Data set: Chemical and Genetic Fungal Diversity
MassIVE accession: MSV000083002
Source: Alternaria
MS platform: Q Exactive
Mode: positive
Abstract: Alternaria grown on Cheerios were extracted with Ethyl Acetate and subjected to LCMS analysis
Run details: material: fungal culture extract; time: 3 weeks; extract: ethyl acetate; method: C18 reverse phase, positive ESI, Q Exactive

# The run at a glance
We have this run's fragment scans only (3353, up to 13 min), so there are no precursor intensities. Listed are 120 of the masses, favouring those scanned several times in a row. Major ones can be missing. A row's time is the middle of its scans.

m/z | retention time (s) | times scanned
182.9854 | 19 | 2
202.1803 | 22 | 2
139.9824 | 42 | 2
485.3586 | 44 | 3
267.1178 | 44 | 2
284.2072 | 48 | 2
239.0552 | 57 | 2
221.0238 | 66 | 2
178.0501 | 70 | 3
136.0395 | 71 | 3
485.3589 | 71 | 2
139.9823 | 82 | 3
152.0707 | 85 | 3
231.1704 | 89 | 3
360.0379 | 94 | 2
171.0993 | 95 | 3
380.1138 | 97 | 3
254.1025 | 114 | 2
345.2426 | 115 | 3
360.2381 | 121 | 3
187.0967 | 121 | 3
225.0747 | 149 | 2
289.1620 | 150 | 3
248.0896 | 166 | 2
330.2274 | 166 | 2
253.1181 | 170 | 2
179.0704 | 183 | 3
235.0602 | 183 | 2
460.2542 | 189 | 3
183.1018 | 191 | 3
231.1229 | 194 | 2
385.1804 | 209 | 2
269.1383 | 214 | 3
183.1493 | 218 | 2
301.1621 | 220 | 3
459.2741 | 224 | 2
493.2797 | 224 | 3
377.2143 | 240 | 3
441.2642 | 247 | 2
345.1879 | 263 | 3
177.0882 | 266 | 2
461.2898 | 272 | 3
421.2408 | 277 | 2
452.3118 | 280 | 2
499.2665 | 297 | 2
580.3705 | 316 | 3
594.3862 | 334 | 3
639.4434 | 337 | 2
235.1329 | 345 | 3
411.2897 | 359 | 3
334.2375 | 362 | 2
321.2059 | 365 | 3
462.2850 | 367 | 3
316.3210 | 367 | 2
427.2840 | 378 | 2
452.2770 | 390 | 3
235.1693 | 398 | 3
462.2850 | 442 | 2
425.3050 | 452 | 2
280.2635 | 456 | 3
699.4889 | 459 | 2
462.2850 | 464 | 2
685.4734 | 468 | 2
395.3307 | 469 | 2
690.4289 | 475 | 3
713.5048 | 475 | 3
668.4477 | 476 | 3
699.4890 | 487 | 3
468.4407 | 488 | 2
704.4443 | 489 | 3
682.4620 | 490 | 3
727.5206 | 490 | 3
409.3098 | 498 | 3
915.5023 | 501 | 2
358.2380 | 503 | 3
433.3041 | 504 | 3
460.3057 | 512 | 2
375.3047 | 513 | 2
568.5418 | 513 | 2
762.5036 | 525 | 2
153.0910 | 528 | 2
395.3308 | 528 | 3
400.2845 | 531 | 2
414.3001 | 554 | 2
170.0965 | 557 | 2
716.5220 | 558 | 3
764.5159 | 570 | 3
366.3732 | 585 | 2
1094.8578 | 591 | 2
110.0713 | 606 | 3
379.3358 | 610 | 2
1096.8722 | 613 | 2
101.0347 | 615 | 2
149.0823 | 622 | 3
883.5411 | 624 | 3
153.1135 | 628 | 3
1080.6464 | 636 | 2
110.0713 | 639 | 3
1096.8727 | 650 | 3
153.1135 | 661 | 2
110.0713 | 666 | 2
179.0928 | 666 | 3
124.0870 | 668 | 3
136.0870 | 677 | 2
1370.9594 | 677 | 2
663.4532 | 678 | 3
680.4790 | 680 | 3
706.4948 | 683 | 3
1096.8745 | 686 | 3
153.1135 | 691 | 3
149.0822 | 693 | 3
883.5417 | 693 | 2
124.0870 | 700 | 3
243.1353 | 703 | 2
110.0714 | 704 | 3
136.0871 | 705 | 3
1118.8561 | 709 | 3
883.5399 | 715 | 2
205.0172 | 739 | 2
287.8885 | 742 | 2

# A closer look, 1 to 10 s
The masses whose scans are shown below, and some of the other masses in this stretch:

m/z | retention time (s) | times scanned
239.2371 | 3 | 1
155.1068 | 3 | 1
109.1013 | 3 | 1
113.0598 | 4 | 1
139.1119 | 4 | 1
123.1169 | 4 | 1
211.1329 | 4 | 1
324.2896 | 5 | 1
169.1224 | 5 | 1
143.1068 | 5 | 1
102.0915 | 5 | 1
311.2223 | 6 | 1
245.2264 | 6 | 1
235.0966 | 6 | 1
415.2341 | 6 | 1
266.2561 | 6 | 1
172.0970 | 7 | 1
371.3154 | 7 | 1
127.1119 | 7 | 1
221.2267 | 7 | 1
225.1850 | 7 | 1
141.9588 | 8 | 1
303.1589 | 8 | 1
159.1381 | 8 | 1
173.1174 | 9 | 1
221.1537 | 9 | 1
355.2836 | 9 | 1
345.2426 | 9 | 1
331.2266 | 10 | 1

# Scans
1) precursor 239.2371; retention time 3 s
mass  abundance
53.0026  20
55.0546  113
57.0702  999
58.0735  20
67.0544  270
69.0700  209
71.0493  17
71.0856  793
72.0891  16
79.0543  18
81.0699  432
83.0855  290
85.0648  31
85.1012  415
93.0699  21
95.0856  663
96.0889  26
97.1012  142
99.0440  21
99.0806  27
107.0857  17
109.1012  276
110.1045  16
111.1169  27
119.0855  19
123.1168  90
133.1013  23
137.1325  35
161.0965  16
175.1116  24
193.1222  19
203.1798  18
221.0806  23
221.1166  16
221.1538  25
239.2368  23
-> Ion formula C16H31O+; adduct and structure open. Estimated probability 1.00.
Annotated peaks:
- 55.0546 = C4H7+
- 57.0702 = C4H9+
- 67.0544 = C5H7+
- 69.0700 = C5H9+
- 71.0856 = C5H11+
- 81.0699 = C6H9+
- 83.0855 = C6H11+
- 85.1012 = C6H13+
- 95.0856 = C7H11+
- 97.1012 = C7H13+
- 109.1012 = C8H13+
- 123.1168 = C9H15+
- 239.2368 = C16H31O+ (precursor)

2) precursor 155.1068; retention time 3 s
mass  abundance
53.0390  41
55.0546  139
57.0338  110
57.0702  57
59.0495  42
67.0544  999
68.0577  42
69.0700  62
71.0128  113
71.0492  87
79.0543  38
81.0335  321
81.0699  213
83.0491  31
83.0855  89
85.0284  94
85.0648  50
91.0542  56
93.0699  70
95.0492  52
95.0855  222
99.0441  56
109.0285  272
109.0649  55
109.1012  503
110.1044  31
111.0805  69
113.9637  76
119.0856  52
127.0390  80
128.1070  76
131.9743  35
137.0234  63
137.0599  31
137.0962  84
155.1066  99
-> Ion C9H15O2+, likely [M+H]+ of C9H14O2; structure open. Estimated probability 0.76.
Annotated peaks:
- 53.0390 = C4H5+
- 55.0546 = C4H7+
- 57.0338 = C3H5O+ (loss of C6H10O)
- 57.0702 = C4H9+ (loss of C5H6O2)
- 59.0495 = C3H7O+ (loss of C6H8O)
- 67.0544 = C5H7+ (loss of C4H8O2)
- 69.0700 = C5H9+ (loss of C4H6O2)
- 71.0128 = C3H3O2+ (loss of C6H12)
- 71.0492 = C4H7O+ (loss of C5H8O)
- 81.0335 = C5H5O+ (loss of C4H10O)
- 81.0699 = C6H9+ (loss of C3H6O2)
- 83.0855 = C6H11+ (loss of C3H4O2)
- 85.0284 = C4H5O2+ (loss of C5H10)
- 85.0648 = C5H9O+ (loss of C4H6O)
- 91.0542 = C7H7+
- 93.0699 = C7H9+ (loss of C2H6O2)
- 95.0492 = C6H7O+ (loss of C3H8O)
- 95.0855 = C7H11+ (loss of C2H4O2)
- 99.0441 = C5H7O2+ (loss of C4H8)
- 109.0649 = C7H9O+ (loss of C2H6O)
- 109.1012 = C8H13+ (loss of CH2O2)
- 111.0805 = C7H11O+ (loss of C2H4O)
- 119.0856 = C9H11+ (loss of 2 H2O)
- 137.0962 = C9H13O+ (loss of H2O)
- 155.1066 = C9H15O2+ (precursor)

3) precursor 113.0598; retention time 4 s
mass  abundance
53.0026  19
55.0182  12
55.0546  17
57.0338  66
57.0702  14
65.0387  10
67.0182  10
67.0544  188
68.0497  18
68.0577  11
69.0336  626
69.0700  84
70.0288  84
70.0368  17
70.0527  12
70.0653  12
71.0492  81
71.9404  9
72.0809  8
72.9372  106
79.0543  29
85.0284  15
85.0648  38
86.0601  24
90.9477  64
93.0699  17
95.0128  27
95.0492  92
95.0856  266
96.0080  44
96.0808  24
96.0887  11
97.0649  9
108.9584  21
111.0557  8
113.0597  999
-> Ion formula C6H9O2+; adduct and structure open. Estimated probability 1.00.
Candidates for C6H10O3 [M+H-H2O]+, with the chance of each:
- 0.14 (Hydroxyethyl)methacrylate, C=C(C)C(=O)OCCO
- 0.86 other
Annotated peaks:
- 57.0338 = C3H5O+ (loss of C3H4O)
- 67.0544 = C5H7+ (loss of CH2O2)
- 69.0336 = C4H5O+ (loss of C2H4O)
- 69.0700 = C5H9+ (loss of CO2)
- 71.0492 = C4H7O+ (loss of C2H2O)
- 85.0648 = C5H9O+ (loss of CO)
- 95.0492 = C6H7O+ (loss of H2O)
- 113.0597 = C6H9O2+ (precursor)

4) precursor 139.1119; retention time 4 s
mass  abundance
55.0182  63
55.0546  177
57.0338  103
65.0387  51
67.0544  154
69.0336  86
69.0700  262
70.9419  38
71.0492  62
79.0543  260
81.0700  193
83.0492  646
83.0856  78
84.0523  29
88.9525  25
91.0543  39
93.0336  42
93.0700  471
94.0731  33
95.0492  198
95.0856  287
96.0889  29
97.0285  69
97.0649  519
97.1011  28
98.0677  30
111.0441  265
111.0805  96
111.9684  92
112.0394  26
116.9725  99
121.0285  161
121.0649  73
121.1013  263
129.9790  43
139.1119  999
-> Ion formula C9H15O+; adduct and structure open. Estimated probability 1.00.
Annotated peaks:
- 55.0182 = C3H3O+ (loss of C6H12)
- 55.0546 = C4H7+ (loss of C5H8O)
- 57.0338 = C3H5O+ (loss of C6H10)
- 65.0387 = C5H5+ (loss of C4H10O)
- 67.0544 = C5H7+ (loss of C4H8O)
- 69.0336 = C4H5O+ (loss of C5H10)
- 69.0700 = C5H9+ (loss of C4H6O)
- 71.0492 = C4H7O+ (loss of C5H8)
- 79.0543 = C6H7+ (loss of C3H8O)
- 81.0700 = C6H9+ (loss of C3H6O)
- 83.0492 = C5H7O+ (loss of C4H8)
- 83.0856 = C6H11+ (loss of C3H4O)
- 91.0543 = C7H7+
- 93.0700 = C7H9+ (loss of C2H6O)
- 95.0492 = C6H7O+ (loss of C3H8)
- 95.0856 = C7H11+ (loss of C2H4O)
- 97.0649 = C6H9O+ (loss of C3H6)
- 97.1011 = C7H13+ (loss of C2H2O)
- 111.0805 = C7H11O+ (loss of C2H4)
- 121.1013 = C9H13+ (loss of H2O)
- 139.1119 = C9H15O+ (precursor)

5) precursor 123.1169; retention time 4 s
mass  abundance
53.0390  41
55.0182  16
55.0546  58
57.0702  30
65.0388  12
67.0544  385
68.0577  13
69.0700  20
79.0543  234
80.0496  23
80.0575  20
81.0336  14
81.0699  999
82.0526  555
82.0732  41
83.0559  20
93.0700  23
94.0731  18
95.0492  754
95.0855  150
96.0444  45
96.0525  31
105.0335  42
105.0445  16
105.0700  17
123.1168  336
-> Ion formula C9H15+; adduct and structure open. Estimated probability 0.98.
Annotated peaks:
- 53.0390 = C4H5+ (loss of C5H10)
- 55.0546 = C4H7+ (loss of C5H8)
- 67.0544 = C5H7+ (loss of C4H8)
- 79.0543 = C6H7+ (loss of C3H8)
- 81.0699 = C6H9+ (loss of C3H6)
- 95.0855 = C7H11+ (loss of C2H4)
- 123.1168 = C9H15+ (precursor)

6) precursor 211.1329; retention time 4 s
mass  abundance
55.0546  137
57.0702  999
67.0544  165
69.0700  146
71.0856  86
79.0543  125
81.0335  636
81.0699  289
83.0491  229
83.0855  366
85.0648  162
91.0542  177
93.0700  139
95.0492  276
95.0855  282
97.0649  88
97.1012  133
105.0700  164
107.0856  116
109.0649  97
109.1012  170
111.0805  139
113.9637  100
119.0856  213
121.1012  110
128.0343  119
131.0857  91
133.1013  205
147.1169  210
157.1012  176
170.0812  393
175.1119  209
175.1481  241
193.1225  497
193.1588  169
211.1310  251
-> Ion formula C12H19O3+; adduct and structure open. Estimated probability 1.00.
Annotated peaks:
- 55.0546 = C4H7+
- 57.0702 = C4H9+
- 67.0544 = C5H7+
- 69.0700 = C5H9+
- 71.0856 = C5H11+
- 79.0543 = C6H7+
- 81.0335 = C5H5O+
- 81.0699 = C6H9+
- 83.0491 = C5H7O+
- 83.0855 = C6H11+
- 85.0648 = C5H9O+
- 91.0542 = C7H7+
- 93.0700 = C7H9+
- 95.0492 = C6H7O+
- 95.0855 = C7H11+
- 97.0649 = C6H9O+
- 97.1012 = C7H13+
- 105.0700 = C8H9+
- 107.0856 = C8H11+
- 109.0649 = C7H9O+
- 109.1012 = C8H13+
- 111.0805 = C7H11O+
- 119.0856 = C9H11+ (loss of C3H8O3)
- 121.1012 = C9H13+ (loss of C3H6O3)
- 131.0857 = C10H11+
- 133.1013 = C10H13+ (loss of C2H6O3)
- 147.1169 = C11H15+ (loss of CH2O2 + H2O)
- 157.1012 = C12H13+ (loss of 3 H2O)
- 175.1119 = C12H15O+ (loss of 2 H2O)
- 193.1225 = C12H17O2+ (loss of H2O)
- 211.1310 = C12H19O3+ (precursor)

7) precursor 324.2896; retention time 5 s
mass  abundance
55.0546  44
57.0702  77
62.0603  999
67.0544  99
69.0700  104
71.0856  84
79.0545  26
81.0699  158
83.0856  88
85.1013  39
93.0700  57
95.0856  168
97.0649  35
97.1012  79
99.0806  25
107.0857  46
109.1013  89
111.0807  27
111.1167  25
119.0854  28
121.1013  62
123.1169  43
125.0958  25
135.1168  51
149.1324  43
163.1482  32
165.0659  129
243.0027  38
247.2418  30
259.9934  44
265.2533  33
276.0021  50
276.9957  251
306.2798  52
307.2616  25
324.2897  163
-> Fragments are those of a N-acylethanolamine. Mass fits NAE 18:2, C20H37NO2, as [M+H]+. Double-bond position and branching are not determined.
Annotated peaks:
- 55.0546 = C4H7+
- 57.0702 = C4H9+
- 62.0603 = C2H8NO+
- 67.0544 = C5H7+
- 69.0700 = C5H9+
- 71.0856 = C5H11+
- 81.0699 = C6H9+
- 83.0856 = C6H11+
- 93.0700 = C7H9+
- 95.0856 = C7H11+
- 97.1012 = C7H13+
- 107.0857 = C8H11+
- 109.1013 = C8H13+
- 121.1013 = C9H13+
- 123.1169 = C9H15+
- 135.1168 = C10H15+
- 149.1324 = C11H17+
- 306.2798 = C20H36NO+ (loss of H2O)
- 324.2897 = C20H38NO2+ (precursor)

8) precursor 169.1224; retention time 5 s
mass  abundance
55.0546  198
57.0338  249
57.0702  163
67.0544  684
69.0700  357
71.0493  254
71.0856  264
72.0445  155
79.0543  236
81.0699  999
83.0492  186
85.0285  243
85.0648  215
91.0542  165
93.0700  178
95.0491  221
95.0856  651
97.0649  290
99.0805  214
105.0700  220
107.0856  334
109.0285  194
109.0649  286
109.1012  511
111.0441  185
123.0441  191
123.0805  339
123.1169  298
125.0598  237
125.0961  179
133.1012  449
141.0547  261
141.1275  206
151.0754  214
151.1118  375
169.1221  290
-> Formula only (level 4): ion C10H17O2+; adduct uncertain.
Annotated peaks:
- 55.0546 = C4H7+
- 57.0338 = C3H5O+
- 57.0702 = C4H9+
- 67.0544 = C5H7+
- 69.0700 = C5H9+
- 71.0493 = C4H7O+ (loss of C6H10O)
- 71.0856 = C5H11+ (loss of C5H6O2)
- 79.0543 = C6H7+ (loss of C4H10O2)
- 81.0699 = C6H9+ (loss of C4H8O2)
- 83.0492 = C5H7O+ (loss of C5H10O)
- 85.0285 = C4H5O2+ (loss of C6H12)
- 85.0648 = C5H9O+ (loss of C5H8O)
- 91.0542 = C7H7+
- 93.0700 = C7H9+ (loss of C3H8O2)
- 95.0491 = C6H7O+ (loss of C4H10O)
- 95.0856 = C7H11+ (loss of C3H6O2)
- 97.0649 = C6H9O+ (loss of C4H8O)
- 99.0805 = C6H11O+ (loss of C4H6O)
- 105.0700 = C8H9+
- 107.0856 = C8H11+ (loss of C2H6O2)
- 109.0649 = C7H9O+ (loss of C3H8O)
- 109.1012 = C8H13+ (loss of C2H4O2)
- 111.0441 = C6H7O2+ (loss of C4H10)
- 123.0805 = C8H11O+ (loss of C2H6O)
- 123.1169 = C9H15+ (loss of CH2O2)
- 125.0598 = C7H9O2+ (loss of C3H8)
- 125.0961 = C8H13O+ (loss of C2H4O)
- 133.1012 = C10H13+ (loss of 2 H2O)
- 141.1275 = C9H17O+ (loss of CO)
- 151.1118 = C10H15O+ (loss of H2O)
- 169.1221 = C10H17O2+ (precursor)

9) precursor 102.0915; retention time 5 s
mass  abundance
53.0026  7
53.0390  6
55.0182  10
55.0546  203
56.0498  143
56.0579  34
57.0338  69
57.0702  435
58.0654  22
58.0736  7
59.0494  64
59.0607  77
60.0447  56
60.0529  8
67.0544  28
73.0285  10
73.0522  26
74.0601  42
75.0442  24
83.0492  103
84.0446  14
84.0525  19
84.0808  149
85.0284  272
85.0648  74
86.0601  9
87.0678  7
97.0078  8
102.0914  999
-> Ion formula C5H12NO+; adduct and structure open. Estimated probability 1.00.
Annotated peaks:
- 55.0546 = C4H7+ (loss of CH5NO)
- 56.0498 = C3H6N+ (loss of C2H6O)
- 57.0338 = C3H5O+ (loss of C2H7N)
- 57.0702 = C4H9+ (loss of CH3NO)
- 58.0654 = C3H8N+ (loss of C2H4O)
- 59.0494 = C3H7O+ (loss of C2H5N)
- 60.0447 = C2H6NO+ (loss of C3H6)
- 67.0544 = C5H7+ (loss of H2O + NH3)
- 74.0601 = C3H8NO+ (loss of C2H4)
- 84.0808 = C5H10N+ (loss of H2O)
- 85.0648 = C5H9O+ (loss of NH3)
- 102.0914 = C5H12NO+ (precursor)

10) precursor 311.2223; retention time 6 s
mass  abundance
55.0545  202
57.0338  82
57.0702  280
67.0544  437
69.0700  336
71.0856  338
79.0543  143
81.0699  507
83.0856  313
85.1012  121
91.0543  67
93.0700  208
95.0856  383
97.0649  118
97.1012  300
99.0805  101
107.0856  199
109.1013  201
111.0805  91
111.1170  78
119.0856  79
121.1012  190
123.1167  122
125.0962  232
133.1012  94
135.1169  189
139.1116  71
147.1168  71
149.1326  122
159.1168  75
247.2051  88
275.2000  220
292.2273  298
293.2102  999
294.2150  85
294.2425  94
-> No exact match. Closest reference: FA 18:2;O ([M+H]+ 297.2424), shifted by +13.9793 (+O -H2). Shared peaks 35, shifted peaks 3. That gives C18H30O4 ([M+H]+). Most simply CH2 oxidized to a carbonyl, position undetermined. The link is tentative.
Annotated peaks:
- 55.0545 = C4H7+
- 57.0702 = C4H9+
- 67.0544 = C5H7+
- 69.0700 = C5H9+
- 71.0856 = C5H11+
- 79.0543 = C6H7+
- 81.0699 = C6H9+
- 83.0856 = C6H11+
- 85.1012 = C6H13+
- 91.0543 = C7H7+
- 93.0700 = C7H9+
- 95.0856 = C7H11+
- 97.0649 = C6H9O+
- 97.1012 = C7H13+
- 99.0805 = C6H11O+
- 107.0856 = C8H11+
- 109.1013 = C8H13+
- 111.0805 = C7H11O+
- 111.1170 = C8H15+
- 119.0856 = C9H11+
- 121.1012 = C9H13+
- 123.1167 = C9H15+
- 125.0962 = C8H13O+
- 133.1012 = C10H13+
- 135.1169 = C10H15+
- 139.1116 = C9H15O+
- 147.1168 = C11H15+
- 149.1326 = C11H17+
- 159.1168 = C12H15+
- 275.2000 = C18H27O2+ (loss of 2 H2O)
- 293.2102 = C18H29O3+ (loss of H2O)

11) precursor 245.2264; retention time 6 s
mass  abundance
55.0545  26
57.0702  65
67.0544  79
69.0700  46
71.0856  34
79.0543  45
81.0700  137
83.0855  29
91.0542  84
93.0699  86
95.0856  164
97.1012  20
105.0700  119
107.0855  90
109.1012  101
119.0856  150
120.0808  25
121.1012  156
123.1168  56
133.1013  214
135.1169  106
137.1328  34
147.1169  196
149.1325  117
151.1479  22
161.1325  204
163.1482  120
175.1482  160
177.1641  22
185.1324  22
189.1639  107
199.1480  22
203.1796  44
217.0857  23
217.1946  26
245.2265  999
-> The ion is best explained as C18H29+.
Annotated peaks:
- 55.0545 = C4H7+
- 57.0702 = C4H9+
- 67.0544 = C5H7+
- 69.0700 = C5H9+
- 71.0856 = C5H11+
- 79.0543 = C6H7+
- 81.0700 = C6H9+
- 83.0855 = C6H11+
- 91.0542 = C7H7+
- 93.0699 = C7H9+
- 95.0856 = C7H11+
- 97.1012 = C7H13+
- 105.0700 = C8H9+
- 107.0855 = C8H11+
- 109.1012 = C8H13+
- 119.0856 = C9H11+
- 121.1012 = C9H13+
- 123.1168 = C9H15+
- 133.1013 = C10H13+
- 135.1169 = C10H15+
- 137.1328 = C10H17+
- 147.1169 = C11H15+ (loss of C7H14)
- 149.1325 = C11H17+ (loss of C7H12)
- 151.1479 = C11H19+ (loss of C7H10)
- 161.1325 = C12H17+ (loss of C6H12)
- 163.1482 = C12H19+ (loss of C6H10)
- 175.1482 = C13H19+ (loss of C5H10)
- 177.1641 = C13H21+ (loss of C5H8)
- 189.1639 = C14H21+ (loss of C4H8)
- 203.1796 = C15H23+ (loss of C3H6)
- 217.1946 = C16H25+ (loss of C2H4)
- 245.2265 = C18H29+ (precursor)

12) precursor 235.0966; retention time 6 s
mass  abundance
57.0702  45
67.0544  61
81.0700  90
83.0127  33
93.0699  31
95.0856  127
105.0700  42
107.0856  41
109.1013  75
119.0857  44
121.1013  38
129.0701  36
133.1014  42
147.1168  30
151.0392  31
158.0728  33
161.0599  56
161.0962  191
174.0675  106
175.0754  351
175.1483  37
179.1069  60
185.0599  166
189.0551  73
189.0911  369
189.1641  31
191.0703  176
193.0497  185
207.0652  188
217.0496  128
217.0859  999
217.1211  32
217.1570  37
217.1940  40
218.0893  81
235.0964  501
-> Ion C13H15O4+, likely [M+H]+ of C13H14O4; structure open. Estimated probability 0.82.
Annotated peaks:
- 57.0702 = C4H9+
- 67.0544 = C5H7+
- 81.0700 = C6H9+
- 95.0856 = C7H11+
- 105.0700 = C8H9+
- 107.0856 = C8H11+
- 119.0857 = C9H11+
- 133.1014 = C10H13+
- 161.0599 = C10H9O2+ (loss of C3H6O2)
- 161.0962 = C11H13O+ (loss of C2H2O3)
- 174.0675 = C11H10O2+•
- 175.0754 = C11H11O2+ (loss of C2H4O2)
- 179.1069 = C11H15O2+ (loss of C2O2)
- 185.0599 = C12H9O2+
- 189.0551 = C11H9O3+ (loss of C2H6O)
- 189.0911 = C12H13O2+ (loss of CH2O2)
- 191.0703 = C11H11O3+ (loss of C2H4O)
- 193.0497 = C10H9O4+ (loss of C3H6)
- 207.0652 = C11H11O4+ (loss of C2H4)
- 217.0859 = C13H13O3+ (loss of H2O)
- 235.0964 = C13H15O4+ (precursor)

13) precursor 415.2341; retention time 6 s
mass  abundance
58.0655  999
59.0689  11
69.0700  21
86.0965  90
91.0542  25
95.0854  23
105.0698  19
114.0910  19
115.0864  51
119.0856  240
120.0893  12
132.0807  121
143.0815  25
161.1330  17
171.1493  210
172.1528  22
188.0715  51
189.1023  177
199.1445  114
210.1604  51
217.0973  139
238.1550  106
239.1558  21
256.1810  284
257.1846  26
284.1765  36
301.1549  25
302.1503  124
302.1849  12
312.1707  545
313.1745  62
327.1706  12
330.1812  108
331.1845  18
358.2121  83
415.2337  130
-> [M+H]+ of Tentoxin (C22H30N4O4); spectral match. C1(C)C(=O)NC(CC(C)C)C(=O)N(C)C(=Cc2ccccc2)C(=O)NCC(=O)N1C No standard was run, so an isomer is possible.
Annotated peaks:
- 58.0655 = C3H8N+
- 69.0700 = C5H9+
- 86.0965 = C5H12N+
- 91.0542 = C7H7+
- 114.0910 = C6H12NO+
- 115.0864 = C5H11N2O+
- 132.0807 = C9H10N+
- 143.0815 = C6H11N2O2+
- 171.1493 = C9H19N2O+
- 188.0715 = C11H10NO2+
- 189.1023 = C11H13N2O+
- 199.1445 = C10H19N2O2+
- 210.1604 = C11H20N3O+
- 217.0973 = C12H13N2O2+
- 238.1550 = C12H20N3O2+
- 256.1810 = C16H22N3+
- 284.1765 = C17H22N3O+
- 301.1549 = C17H21N2O3+
- 302.1503 = C16H20N3O3+
- 312.1707 = C18H22N3O2+
- 327.1706 = C19H23N2O3+ (loss of C3H8N2O)
- 330.1812 = C18H24N3O3+ (loss of C4H7NO)
- 358.2121 = C20H28N3O3+ (loss of C2H3NO)
- 415.2337 = C22H31N4O4+ (precursor)

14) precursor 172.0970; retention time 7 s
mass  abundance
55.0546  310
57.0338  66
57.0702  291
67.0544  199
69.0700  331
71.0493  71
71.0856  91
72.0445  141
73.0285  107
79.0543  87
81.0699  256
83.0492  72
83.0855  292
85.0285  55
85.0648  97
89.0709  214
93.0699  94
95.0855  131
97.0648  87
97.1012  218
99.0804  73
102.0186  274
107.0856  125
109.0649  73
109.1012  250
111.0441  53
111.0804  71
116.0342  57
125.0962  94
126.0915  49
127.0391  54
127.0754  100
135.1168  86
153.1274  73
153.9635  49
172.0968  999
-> Ion C8H14NO3+, likely [M+H]+ of C8H13NO3; structure open. Estimated probability 0.83.
Annotated peaks:
- 55.0546 = C4H7+
- 57.0338 = C3H5O+
- 57.0702 = C4H9+
- 67.0544 = C5H7+
- 69.0700 = C5H9+
- 71.0493 = C4H7O+
- 71.0856 = C5H11+
- 72.0445 = C3H6NO+
- 73.0285 = C3H5O2+ (loss of C5H9NO)
- 79.0543 = C6H7+ (loss of C2H7NO3)
- 81.0699 = C6H9+ (loss of C2H5NO3)
- 83.0492 = C5H7O+ (loss of C3H7NO2)
- 83.0855 = C6H11+ (loss of C2H3NO3)
- 85.0285 = C4H5O2+ (loss of C4H9NO)
- 85.0648 = C5H9O+ (loss of C3H5NO2)
- 93.0699 = C7H9+ (loss of CH5NO3)
- 95.0855 = C7H11+ (loss of CH3NO3)
- 97.0648 = C6H9O+ (loss of C2H5NO2)
- 97.1012 = C7H13+ (loss of CHNO3)
- 99.0804 = C6H11O+ (loss of C2H3NO2)
- 102.0186 = C3H4NO3+ (loss of C5H10)
- 109.0649 = C7H9O+ (loss of CH5NO2)
- 111.0441 = C6H7O2+ (loss of C2H7NO)
- 111.0804 = C7H11O+ (loss of CH3NO2)
- 116.0342 = C4H6NO3+ (loss of C4H8)
- 126.0915 = C7H12NO+ (loss of CH2O2)
- 127.0391 = C6H7O3+ (loss of C2H7N)
- 127.0754 = C7H11O2+ (loss of CH3NO)
- 172.0968 = C8H14NO3+ (precursor)

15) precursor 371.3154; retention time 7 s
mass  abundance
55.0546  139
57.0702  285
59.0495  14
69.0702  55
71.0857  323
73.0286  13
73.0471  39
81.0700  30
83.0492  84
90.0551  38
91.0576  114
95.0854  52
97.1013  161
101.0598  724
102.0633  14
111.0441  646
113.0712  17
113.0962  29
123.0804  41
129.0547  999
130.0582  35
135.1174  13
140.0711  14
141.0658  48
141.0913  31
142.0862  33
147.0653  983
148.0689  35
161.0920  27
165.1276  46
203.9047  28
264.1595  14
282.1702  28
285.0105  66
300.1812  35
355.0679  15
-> C22H42O4, [M+H]+: Di(2-ethylhexyl) adipate or an isomer (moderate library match). CCCCC(CC)COC(=O)CCCCC(=O)OCC(CC)CCCC.
Annotated peaks:
- 55.0546 = C4H7+
- 57.0702 = C4H9+
- 71.0857 = C5H11+
- 83.0492 = C5H7O+
- 101.0598 = C5H9O2+
- 111.0441 = C6H7O2+
- 129.0547 = C6H9O3+
- 147.0653 = C6H11O4+

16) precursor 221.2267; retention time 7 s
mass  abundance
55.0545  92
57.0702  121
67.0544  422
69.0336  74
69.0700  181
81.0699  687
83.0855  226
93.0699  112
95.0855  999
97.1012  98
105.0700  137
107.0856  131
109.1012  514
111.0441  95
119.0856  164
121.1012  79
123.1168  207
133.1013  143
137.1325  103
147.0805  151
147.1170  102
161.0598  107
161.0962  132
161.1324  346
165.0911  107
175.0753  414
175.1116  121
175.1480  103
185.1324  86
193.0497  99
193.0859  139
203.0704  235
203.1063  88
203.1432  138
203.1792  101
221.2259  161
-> Ion formula C16H29+; adduct and structure open. Estimated probability 0.99.
Candidates for C16H30O [M+H-H2O]+, with the chance of each:
- 0.05 hexadeca-1,3-dien-6-ol, C=CC=CCC(O)CCCCCCCCCC
- 0.95 other
Annotated peaks:
- 55.0545 = C4H7+
- 57.0702 = C4H9+
- 67.0544 = C5H7+
- 69.0700 = C5H9+
- 81.0699 = C6H9+
- 83.0855 = C6H11+
- 93.0699 = C7H9+
- 95.0855 = C7H11+
- 97.1012 = C7H13+
- 107.0856 = C8H11+
- 109.1012 = C8H13+
- 121.1012 = C9H13+
- 123.1168 = C9H15+ (loss of C7H14)
- 137.1325 = C10H17+ (loss of C6H12)
- 221.2259 = C16H29+ (precursor)

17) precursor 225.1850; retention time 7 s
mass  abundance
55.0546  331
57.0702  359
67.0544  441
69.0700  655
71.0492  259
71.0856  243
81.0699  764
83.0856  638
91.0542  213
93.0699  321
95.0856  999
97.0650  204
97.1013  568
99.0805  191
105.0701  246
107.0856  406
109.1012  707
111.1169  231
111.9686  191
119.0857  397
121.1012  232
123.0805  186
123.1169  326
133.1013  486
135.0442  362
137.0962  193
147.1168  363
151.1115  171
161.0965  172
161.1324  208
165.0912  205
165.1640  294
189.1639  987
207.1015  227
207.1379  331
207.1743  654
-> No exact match. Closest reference: 16-hydroxypalmitic acid, O=C(O)CCCCCCCCCCCCCCCO ([M+H-H2O]+ 255.2319), shifted by -30.0470 (-C2H6). 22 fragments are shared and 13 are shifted. Ion formula C14H25O2+. The scaffold is a hypothesis.
Annotated peaks:
- 55.0546 = C4H7+
- 57.0702 = C4H9+
- 67.0544 = C5H7+
- 69.0700 = C5H9+
- 71.0492 = C4H7O+
- 71.0856 = C5H11+
- 81.0699 = C6H9+
- 83.0856 = C6H11+
- 91.0542 = C7H7+
- 93.0699 = C7H9+
- 95.0856 = C7H11+
- 97.0650 = C6H9O+
- 97.1013 = C7H13+
- 99.0805 = C6H11O+
- 105.0701 = C8H9+
- 107.0856 = C8H11+
- 109.1012 = C8H13+
- 111.1169 = C8H15+
- 119.0857 = C9H11+
- 121.1012 = C9H13+
- 123.0805 = C8H11O+
- 123.1169 = C9H15+
- 137.0962 = C9H13O+ (loss of C5H12O)
- 147.1168 = C11H15+
- 151.1115 = C10H15O+ (loss of C4H10O)
- 165.1640 = C12H21+ (loss of C2H4O2)
- 189.1639 = C14H21+ (loss of 2 H2O)
- 207.1743 = C14H23O+ (loss of H2O)

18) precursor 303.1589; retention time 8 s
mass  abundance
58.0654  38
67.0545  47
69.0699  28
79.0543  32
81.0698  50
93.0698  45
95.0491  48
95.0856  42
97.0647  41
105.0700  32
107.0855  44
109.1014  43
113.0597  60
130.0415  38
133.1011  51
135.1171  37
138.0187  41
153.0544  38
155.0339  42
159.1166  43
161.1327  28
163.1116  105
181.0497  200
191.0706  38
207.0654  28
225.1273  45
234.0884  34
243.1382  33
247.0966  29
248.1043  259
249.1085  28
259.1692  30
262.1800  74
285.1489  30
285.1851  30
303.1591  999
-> Ion formula C18H23O4+; adduct and structure open. Estimated probability 0.97.
Annotated peaks:
- 67.0545 = C5H7+
- 69.0699 = C5H9+
- 79.0543 = C6H7+
- 81.0698 = C6H9+
- 93.0698 = C7H9+
- 95.0491 = C6H7O+
- 95.0856 = C7H11+
- 97.0647 = C6H9O+
- 105.0700 = C8H9+
- 107.0855 = C8H11+
- 109.1014 = C8H13+
- 113.0597 = C6H9O2+
- 130.0415 = C9H6O+•
- 133.1011 = C10H13+
- 135.1171 = C10H15+
- 153.0544 = C8H9O3+
- 155.0339 = C7H7O4+
- 159.1166 = C12H15+
- 161.1327 = C12H17+
- 163.1116 = C11H15O+
- 181.0497 = C9H9O4+
- 191.0706 = C11H11O3+
- 207.0654 = C11H11O4+ (loss of C7H12)
- 225.1273 = C16H17O+ (loss of C2H6O3)
- 234.0884 = C13H14O4+•
- 243.1382 = C16H19O2+ (loss of C2H4O2)
- 247.0966 = C14H15O4+ (loss of C4H8)
- 248.1043 = C14H16O4+•
- 259.1692 = C17H23O2+ (loss of CO2)
- 285.1489 = C18H21O3+ (loss of H2O)
- 303.1591 = C18H23O4+ (precursor)

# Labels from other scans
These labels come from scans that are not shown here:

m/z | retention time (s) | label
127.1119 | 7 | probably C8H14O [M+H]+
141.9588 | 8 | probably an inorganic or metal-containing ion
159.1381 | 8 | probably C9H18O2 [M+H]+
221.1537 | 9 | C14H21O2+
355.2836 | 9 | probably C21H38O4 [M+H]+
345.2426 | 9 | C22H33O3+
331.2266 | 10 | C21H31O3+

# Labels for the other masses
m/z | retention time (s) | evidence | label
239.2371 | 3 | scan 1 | C16H31O+
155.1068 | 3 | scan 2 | probably C9H14O2 [M+H]+
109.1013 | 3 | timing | probably [M+H-H2O]+ of the molecule that gives 127.1119 (C8H14O)
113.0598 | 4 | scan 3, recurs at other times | C6H9O2+ (perhaps background, or a peak's tail)
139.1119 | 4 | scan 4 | C9H15O+
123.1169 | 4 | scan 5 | C9H15+
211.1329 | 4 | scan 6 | C12H19O3+
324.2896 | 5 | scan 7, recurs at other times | NAE 18:2, C20H37NO2 [M+H]+ (perhaps background, or a peak's tail)
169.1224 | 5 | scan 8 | C10H17O2+
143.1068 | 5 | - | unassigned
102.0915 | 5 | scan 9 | C5H12NO+
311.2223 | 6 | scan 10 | probably C18H30O4 [M+H]+
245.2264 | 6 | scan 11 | C18H29+
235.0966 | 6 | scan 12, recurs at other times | probably C13H14O4 [M+H]+ (perhaps background, or a peak's tail)
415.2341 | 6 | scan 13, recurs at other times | putatively Tentoxin or an isomer, C22H30N4O4 [M+H]+ (perhaps background, or a peak's tail)
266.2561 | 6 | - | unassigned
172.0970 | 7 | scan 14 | probably C8H13NO3 [M+H]+
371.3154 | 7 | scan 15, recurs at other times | tentatively Di(2-ethylhexyl) adipate or an isomer, C22H42O4 [M+H]+, usually a lab contaminant (perhaps background, or a peak's tail)
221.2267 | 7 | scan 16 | C16H29+
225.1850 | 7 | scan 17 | C14H25O2+
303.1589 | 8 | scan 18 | C18H23O4+
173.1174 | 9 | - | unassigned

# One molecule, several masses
- At 7 s, 2 masses probably come from one molecule, C8H14O: 127.1119 [M+H]+ and 109.1013 [M+H-H2O]+.